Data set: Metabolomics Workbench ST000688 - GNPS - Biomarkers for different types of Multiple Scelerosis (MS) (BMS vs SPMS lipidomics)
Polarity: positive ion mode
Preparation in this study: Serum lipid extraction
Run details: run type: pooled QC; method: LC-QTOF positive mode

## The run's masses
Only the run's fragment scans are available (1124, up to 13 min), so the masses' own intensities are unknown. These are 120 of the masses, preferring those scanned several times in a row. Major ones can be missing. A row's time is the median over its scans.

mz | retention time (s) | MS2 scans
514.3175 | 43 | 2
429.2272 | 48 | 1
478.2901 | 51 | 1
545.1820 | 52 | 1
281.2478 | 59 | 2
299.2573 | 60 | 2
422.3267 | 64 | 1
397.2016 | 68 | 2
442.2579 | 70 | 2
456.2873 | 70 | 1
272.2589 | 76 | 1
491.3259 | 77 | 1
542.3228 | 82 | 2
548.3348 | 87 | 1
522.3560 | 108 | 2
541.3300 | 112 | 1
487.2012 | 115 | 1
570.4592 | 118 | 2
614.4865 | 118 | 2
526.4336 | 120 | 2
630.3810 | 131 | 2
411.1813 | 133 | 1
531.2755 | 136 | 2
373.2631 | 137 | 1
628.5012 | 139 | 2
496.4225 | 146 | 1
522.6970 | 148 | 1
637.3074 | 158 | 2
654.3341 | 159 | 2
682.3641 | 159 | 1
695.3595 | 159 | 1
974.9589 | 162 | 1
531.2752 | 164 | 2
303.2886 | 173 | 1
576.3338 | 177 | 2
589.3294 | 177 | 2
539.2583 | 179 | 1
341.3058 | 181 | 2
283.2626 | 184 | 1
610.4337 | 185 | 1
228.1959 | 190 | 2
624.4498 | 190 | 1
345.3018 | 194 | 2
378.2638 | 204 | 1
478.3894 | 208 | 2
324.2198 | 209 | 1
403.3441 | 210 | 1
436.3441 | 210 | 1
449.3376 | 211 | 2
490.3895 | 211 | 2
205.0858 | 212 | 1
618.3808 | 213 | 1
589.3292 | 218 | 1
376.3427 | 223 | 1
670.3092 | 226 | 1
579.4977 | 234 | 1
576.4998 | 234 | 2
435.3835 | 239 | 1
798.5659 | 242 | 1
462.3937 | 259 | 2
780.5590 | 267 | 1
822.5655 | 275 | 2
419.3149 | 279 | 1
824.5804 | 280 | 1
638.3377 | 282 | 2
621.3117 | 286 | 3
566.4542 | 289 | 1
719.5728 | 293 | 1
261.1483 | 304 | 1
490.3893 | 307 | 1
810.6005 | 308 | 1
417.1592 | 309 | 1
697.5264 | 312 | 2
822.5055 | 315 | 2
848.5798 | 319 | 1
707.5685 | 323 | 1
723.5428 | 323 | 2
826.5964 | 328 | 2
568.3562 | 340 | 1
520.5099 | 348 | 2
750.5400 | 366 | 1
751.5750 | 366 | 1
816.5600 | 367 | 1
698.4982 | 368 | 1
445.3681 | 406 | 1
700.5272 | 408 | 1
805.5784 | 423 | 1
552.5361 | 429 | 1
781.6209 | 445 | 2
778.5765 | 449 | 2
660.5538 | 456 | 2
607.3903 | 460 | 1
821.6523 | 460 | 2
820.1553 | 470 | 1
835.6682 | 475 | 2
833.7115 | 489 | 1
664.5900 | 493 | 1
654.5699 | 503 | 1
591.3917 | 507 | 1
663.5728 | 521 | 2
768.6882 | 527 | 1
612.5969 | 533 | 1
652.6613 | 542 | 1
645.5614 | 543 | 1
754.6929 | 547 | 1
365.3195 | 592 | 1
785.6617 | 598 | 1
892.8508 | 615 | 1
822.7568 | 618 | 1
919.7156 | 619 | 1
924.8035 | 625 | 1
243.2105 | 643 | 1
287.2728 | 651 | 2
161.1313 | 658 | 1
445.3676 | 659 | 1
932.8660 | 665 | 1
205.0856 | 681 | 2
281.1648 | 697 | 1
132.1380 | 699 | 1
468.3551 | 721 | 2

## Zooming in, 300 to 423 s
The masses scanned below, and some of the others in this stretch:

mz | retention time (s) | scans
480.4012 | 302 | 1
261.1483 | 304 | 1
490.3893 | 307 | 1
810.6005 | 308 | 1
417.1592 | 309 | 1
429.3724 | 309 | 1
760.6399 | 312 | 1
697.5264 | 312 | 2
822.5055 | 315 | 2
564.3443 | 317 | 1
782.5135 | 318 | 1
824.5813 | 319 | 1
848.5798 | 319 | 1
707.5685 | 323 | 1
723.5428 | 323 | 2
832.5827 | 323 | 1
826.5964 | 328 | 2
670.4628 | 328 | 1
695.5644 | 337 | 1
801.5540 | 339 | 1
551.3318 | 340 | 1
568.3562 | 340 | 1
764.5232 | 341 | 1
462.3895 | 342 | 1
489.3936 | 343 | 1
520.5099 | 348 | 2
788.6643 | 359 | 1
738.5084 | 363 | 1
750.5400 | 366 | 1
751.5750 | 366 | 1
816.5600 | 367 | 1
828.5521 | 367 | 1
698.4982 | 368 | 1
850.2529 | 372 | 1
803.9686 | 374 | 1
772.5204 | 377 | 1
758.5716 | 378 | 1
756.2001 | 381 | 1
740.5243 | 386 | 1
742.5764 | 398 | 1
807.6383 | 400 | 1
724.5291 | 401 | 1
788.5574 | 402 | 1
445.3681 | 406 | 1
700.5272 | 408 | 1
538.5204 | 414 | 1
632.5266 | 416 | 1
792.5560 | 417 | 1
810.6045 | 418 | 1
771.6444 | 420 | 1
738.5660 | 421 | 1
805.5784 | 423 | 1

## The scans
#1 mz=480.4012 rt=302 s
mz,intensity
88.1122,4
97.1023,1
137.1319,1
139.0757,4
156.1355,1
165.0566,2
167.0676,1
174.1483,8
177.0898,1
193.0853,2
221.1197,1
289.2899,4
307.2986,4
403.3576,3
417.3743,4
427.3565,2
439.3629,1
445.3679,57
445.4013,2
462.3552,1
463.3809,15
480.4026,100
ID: Ion C29H54NO4+, likely [M+NH4]+ of C29H50O4; structure open. (p = 0.80).
Annotated peaks:
480.4026: precursor
463.3809: C29H51O4+
445.3679: C29H49O3+
427.3565: C29H47O2+
417.3743: C28H49O2+
403.3576: C27H47O2+
307.2986: C21H39O+
289.2899: C21H37+
174.1483: C9H20NO2+
139.0757: C8H11O2+
Structure candidates for C29H50O4 [M+NH4]+, most likely first:
Alpha-Tocospiro A, CC(=O)C1(O)C(C)=C(C)C(=O)C12CCC(C)(CCCC(C)CCCC(C)CCCC(C)C)O2 0.18
CC1=C(C)C(=O)C2(CCC(C)(O)CCCC(C)CCCC(C)CCCC(C)C)OC2(C)C1=O 0.12
CC(=O)C12OC(C)(CCCC(C)CCCC(C)CCCC(C)C)CCC1(O)C(=O)C(C)=C2C 0.07
something else 0.63

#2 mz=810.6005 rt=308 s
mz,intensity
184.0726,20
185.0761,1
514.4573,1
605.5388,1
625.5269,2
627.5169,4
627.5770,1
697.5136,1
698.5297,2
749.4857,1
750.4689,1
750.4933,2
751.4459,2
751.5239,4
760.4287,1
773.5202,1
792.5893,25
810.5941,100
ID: Ion formula probably C46H85NO8P+. (p = 0.63).
Annotated peaks:
810.5941: precursor
792.5893: C46H83NO7P+
751.5239: C43H76O8P+
698.5297: C43H73NO4P+
184.0726: C5H15NO4P+

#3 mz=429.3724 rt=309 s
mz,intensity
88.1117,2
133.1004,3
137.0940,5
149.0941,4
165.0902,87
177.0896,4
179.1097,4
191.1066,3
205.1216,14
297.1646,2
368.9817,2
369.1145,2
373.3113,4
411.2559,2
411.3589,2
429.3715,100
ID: Ion C29H49O2+, likely [M+H]+ of C29H48O2; structure open. (p = 0.80). Likely class: Prenol lipids.
Annotated peaks:
429.3715: precursor
373.3113: C25H41O2+
205.1216: C13H17O2+
177.0896: C11H13O2+
165.0902: C10H13O2+
Structure candidates for C29H48O2 [M+H]+, most likely first:
Cc1c(C)c2c(c(C)c1O)CCC(C)(C=CCC(C)CCCC(C)CCCC(C)C)O2 0.19
Cc1c(C)c2c(c(C)c1O)CCC(C)(CCCC(C)CCCC(C)CCC1CC1C)O2 0.05
C=C(C)C(CCC(C)CCCC(C)C)CCC1(C)CCc2c(C)c(O)c(C)c(C)c2O1 0.04
CCCCCCCCCCCCCC=CCC1(C)CCc2c(C)c(O)c(C)c(C)c2O1 0.03
something else 0.69

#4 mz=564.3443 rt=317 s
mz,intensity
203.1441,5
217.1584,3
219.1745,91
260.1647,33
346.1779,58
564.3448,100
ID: Ranked ion formulas (unconfirmed): C31H51NO6P+, score 0.30.

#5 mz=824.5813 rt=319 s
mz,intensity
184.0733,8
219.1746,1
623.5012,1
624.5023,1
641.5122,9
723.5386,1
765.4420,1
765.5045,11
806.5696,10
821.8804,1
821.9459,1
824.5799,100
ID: A weak lead: PC 38:5;O, C46H82NO9P, [M+H]+. (p = 0.58).
Annotated peaks:
824.5799: precursor
806.5696: C46H81NO8P+
765.5045: C43H74O9P+
219.1746: C15H23O+
184.0733: C5H15NO4P+

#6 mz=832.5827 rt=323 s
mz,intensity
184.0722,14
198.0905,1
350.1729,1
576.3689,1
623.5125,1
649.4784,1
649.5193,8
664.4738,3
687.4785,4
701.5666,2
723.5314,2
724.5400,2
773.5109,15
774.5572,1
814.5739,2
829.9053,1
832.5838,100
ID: Ion C48H83NO8P+, likely [M+H]+ of C48H82NO8P; structure open. (p = 0.89).
Annotated peaks:
832.5838: precursor
814.5739: C48H81NO7P+
773.5109: C45H74O8P+
724.5400: C45H75NO4P+
723.5314: C42H76O7P+
623.5125: C38H72O4P+
198.0905: C13H12NO+
184.0722: C5H15NO4P+

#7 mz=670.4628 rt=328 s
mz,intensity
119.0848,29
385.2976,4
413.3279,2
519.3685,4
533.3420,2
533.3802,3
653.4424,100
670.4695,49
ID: Ion C40H64NO7+, likely [M+NH4]+ of C40H60O7; structure open. (p = 0.79).
Annotated peaks:
670.4695: precursor
653.4424: C40H61O7+
519.3685: C31H51O6+
119.0848: C9H11+

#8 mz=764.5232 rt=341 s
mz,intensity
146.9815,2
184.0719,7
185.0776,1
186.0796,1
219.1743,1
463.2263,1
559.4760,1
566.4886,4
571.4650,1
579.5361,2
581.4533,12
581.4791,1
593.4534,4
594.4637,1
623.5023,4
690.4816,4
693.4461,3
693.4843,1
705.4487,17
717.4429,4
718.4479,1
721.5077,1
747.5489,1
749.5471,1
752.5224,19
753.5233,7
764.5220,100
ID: Composition C41H76NNaO8P+; not identified further. (p = 0.97).
Annotated peaks:
764.5220: precursor
705.4487: C38H67NaO8P+
693.4461: C37H67NaO8P+
579.5361: C37H71O4+
146.9815: C2H5NaO4P+

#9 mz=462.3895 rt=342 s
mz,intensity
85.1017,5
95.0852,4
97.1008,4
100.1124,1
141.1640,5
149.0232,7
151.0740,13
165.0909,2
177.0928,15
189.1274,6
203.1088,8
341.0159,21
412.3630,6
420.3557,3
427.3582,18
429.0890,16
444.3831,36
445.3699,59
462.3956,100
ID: By mass alone: 141.1640 C10H21+, 97.1008 C7H13+, 95.0852 C7H11+, 85.1017 C6H13+.

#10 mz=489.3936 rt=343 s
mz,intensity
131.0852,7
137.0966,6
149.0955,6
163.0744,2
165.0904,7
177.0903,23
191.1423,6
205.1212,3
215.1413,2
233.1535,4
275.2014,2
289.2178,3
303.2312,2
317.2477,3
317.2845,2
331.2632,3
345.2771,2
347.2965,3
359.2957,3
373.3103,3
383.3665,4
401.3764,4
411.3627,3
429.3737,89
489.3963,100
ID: Composition C31H53O4+; not identified further. (p = 0.98).
Annotated peaks:
489.3963: precursor
429.3737: C29H49O2+
401.3764: C28H49O+
383.3665: C28H47+
233.1535: C15H21O2+
191.1423: C13H19O+
177.0903: C11H13O2+
165.0904: C10H13O2+
149.0955: C10H13O+
137.0966: C9H13O+
131.0852: C10H11+

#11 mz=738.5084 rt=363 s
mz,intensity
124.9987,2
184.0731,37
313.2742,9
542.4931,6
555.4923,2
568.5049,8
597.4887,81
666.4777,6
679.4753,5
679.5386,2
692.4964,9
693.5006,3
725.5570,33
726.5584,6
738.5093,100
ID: Composition C41H73NO8P+; not identified further. (p = 0.98). Likely class: Glycerophospholipids.
Annotated peaks:
738.5093: precursor
692.4964: C40H71NO6P+
597.4887: C39H65O4+
542.4931: C36H64NO2+
313.2742: C19H37O3+
184.0731: C5H15NO4P+

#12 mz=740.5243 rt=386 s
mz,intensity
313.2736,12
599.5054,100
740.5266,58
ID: [M+H]+ of PE 36:4, C41H74NO8P (rule-based lipid annotation).
Annotated peaks:
740.5266: precursor
599.5054: C39H67O4+
313.2736: C19H37O3+

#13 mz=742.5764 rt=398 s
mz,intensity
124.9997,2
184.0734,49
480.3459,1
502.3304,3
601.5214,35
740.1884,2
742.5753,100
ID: [M+H]+ of PC O-34:3, C42H80NO7P (rule-based lipid annotation).
Annotated peaks:
742.5753: precursor
601.5214: C39H69O4+
502.3304: C26H49NO6P+
184.0734: C5H15NO4P+

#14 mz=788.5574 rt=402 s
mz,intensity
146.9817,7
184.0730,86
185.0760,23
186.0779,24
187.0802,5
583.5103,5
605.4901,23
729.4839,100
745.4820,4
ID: Probably PC O-36:5, C44H80NO7P, as [M+Na]+. (p = 0.88).
Annotated peaks:
729.4839: C41H71NaO7P+
583.5103: C39H67O3+
146.9817: C2H5NaO4P+

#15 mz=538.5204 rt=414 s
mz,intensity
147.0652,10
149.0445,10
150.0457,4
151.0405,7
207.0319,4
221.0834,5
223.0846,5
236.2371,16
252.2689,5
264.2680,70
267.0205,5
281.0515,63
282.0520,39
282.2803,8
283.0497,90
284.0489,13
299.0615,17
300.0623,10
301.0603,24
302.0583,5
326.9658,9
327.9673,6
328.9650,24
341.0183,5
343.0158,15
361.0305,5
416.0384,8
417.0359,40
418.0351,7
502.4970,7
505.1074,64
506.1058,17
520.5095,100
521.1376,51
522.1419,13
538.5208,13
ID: The fragments point to ceramide: Cer 18:1;O2/16:0, C34H67NO3, [M+H]+.
Annotated peaks:
538.5208: precursor
520.5095: C34H66NO2+
502.4970: C34H64NO+
282.2803: C18H36NO+
264.2680: C18H34N+
252.2689: C17H34N+
236.2371: C16H30N+

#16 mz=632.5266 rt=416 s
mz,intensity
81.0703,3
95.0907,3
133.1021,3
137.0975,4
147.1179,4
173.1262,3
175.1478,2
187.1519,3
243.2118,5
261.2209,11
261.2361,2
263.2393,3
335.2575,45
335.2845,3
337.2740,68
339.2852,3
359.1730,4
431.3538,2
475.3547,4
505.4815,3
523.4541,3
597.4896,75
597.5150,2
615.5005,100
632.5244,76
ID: The fragments point to diacylglycerol: DG 18:2_18:3, C39H66O5, [M+NH4]+. Double-bond positions are not determined.
Annotated peaks:
632.5244: precursor
615.5005: C39H67O5+
597.4896: C39H65O4+
337.2740: C21H37O3+
335.2575: C21H35O3+
261.2209: C18H29O+
243.2118: C18H27+

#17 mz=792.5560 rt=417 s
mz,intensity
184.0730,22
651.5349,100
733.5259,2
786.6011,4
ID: Composition C45H79NO8P+; not identified further. (p = 0.98). Likely class: Glycerophospholipids.
Annotated peaks:
651.5349: C43H71O4+
184.0730: C5H15NO4P+

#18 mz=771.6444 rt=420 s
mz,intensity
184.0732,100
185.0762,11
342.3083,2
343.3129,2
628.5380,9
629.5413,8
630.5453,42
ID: A weak lead: SM 39:2;O2, C44H87N2O6P, [M+H]+. (p = 0.56).
Annotated peaks:
184.0732: C5H15NO4P+

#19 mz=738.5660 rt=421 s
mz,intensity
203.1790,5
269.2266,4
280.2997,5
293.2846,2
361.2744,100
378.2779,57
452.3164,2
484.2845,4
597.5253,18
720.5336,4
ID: Ranked ion formulas (unconfirmed): C46H76NO6+, score 0.33.

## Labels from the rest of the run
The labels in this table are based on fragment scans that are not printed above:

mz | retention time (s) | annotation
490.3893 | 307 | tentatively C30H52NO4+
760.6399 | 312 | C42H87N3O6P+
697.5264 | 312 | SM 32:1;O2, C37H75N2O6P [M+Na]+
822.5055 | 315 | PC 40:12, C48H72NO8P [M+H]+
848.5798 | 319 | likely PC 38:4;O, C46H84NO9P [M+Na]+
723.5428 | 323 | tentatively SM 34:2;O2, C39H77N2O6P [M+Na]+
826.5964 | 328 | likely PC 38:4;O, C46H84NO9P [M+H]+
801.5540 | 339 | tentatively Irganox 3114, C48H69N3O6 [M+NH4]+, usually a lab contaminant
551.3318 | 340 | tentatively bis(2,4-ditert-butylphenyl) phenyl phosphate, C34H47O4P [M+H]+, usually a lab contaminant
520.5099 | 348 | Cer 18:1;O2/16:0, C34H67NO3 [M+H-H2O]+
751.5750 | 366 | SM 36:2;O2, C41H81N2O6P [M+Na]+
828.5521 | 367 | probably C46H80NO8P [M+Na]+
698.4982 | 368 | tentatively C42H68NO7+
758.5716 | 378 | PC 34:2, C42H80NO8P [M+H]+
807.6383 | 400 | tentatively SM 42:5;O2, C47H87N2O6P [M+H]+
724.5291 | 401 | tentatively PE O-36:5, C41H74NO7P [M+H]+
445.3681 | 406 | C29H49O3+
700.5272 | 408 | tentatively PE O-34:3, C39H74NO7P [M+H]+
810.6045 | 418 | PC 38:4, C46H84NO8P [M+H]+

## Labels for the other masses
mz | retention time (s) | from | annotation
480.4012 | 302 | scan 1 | probably C29H50O4 [M+NH4]+
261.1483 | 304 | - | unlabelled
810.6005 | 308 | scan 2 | tentatively C46H85NO8P+
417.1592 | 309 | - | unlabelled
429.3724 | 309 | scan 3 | probably C29H48O2 [M+H]+
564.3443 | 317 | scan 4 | unlabelled
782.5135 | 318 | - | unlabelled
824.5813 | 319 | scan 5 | tentatively PC 38:5;O, C46H82NO9P [M+H]+
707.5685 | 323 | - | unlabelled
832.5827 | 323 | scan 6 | probably C48H82NO8P [M+H]+
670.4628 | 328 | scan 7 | probably C40H60O7 [M+NH4]+
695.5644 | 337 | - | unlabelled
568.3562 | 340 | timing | probably [M+NH4]+ of the molecule that gives 551.3318 (tentatively bis(2,4-ditert-butylphenyl) phenyl phosphate), usually a lab contaminant
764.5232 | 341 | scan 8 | C41H76NNaO8P+
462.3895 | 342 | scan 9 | unlabelled
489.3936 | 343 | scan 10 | C31H53O4+
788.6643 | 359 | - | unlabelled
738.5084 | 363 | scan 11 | C41H73NO8P+
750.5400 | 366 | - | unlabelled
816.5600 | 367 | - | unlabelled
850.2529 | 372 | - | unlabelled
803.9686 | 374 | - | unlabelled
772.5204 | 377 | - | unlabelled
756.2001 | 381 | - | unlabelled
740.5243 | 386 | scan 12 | PE 36:4, C41H74NO8P [M+H]+
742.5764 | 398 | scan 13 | PC O-34:3, C42H80NO7P [M+H]+
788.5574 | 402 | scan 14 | likely PC O-36:5, C44H80NO7P [M+Na]+
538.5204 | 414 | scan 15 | Cer 18:1;O2/16:0, C34H67NO3 [M+H]+
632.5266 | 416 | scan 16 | DG 18:2_18:3, C39H66O5 [M+NH4]+
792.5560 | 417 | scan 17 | C45H79NO8P+
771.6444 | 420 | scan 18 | tentatively SM 39:2;O2, C44H87N2O6P [M+H]+
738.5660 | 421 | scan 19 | unlabelled
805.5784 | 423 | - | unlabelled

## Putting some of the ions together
- At 340 s, 2 masses probably come from one molecule, tentatively bis(2,4-ditert-butylphenyl) phenyl phosphate (C34H47O4P), usually a lab contaminant: 551.3318 [M+H]+ and 568.3562 [M+NH4]+.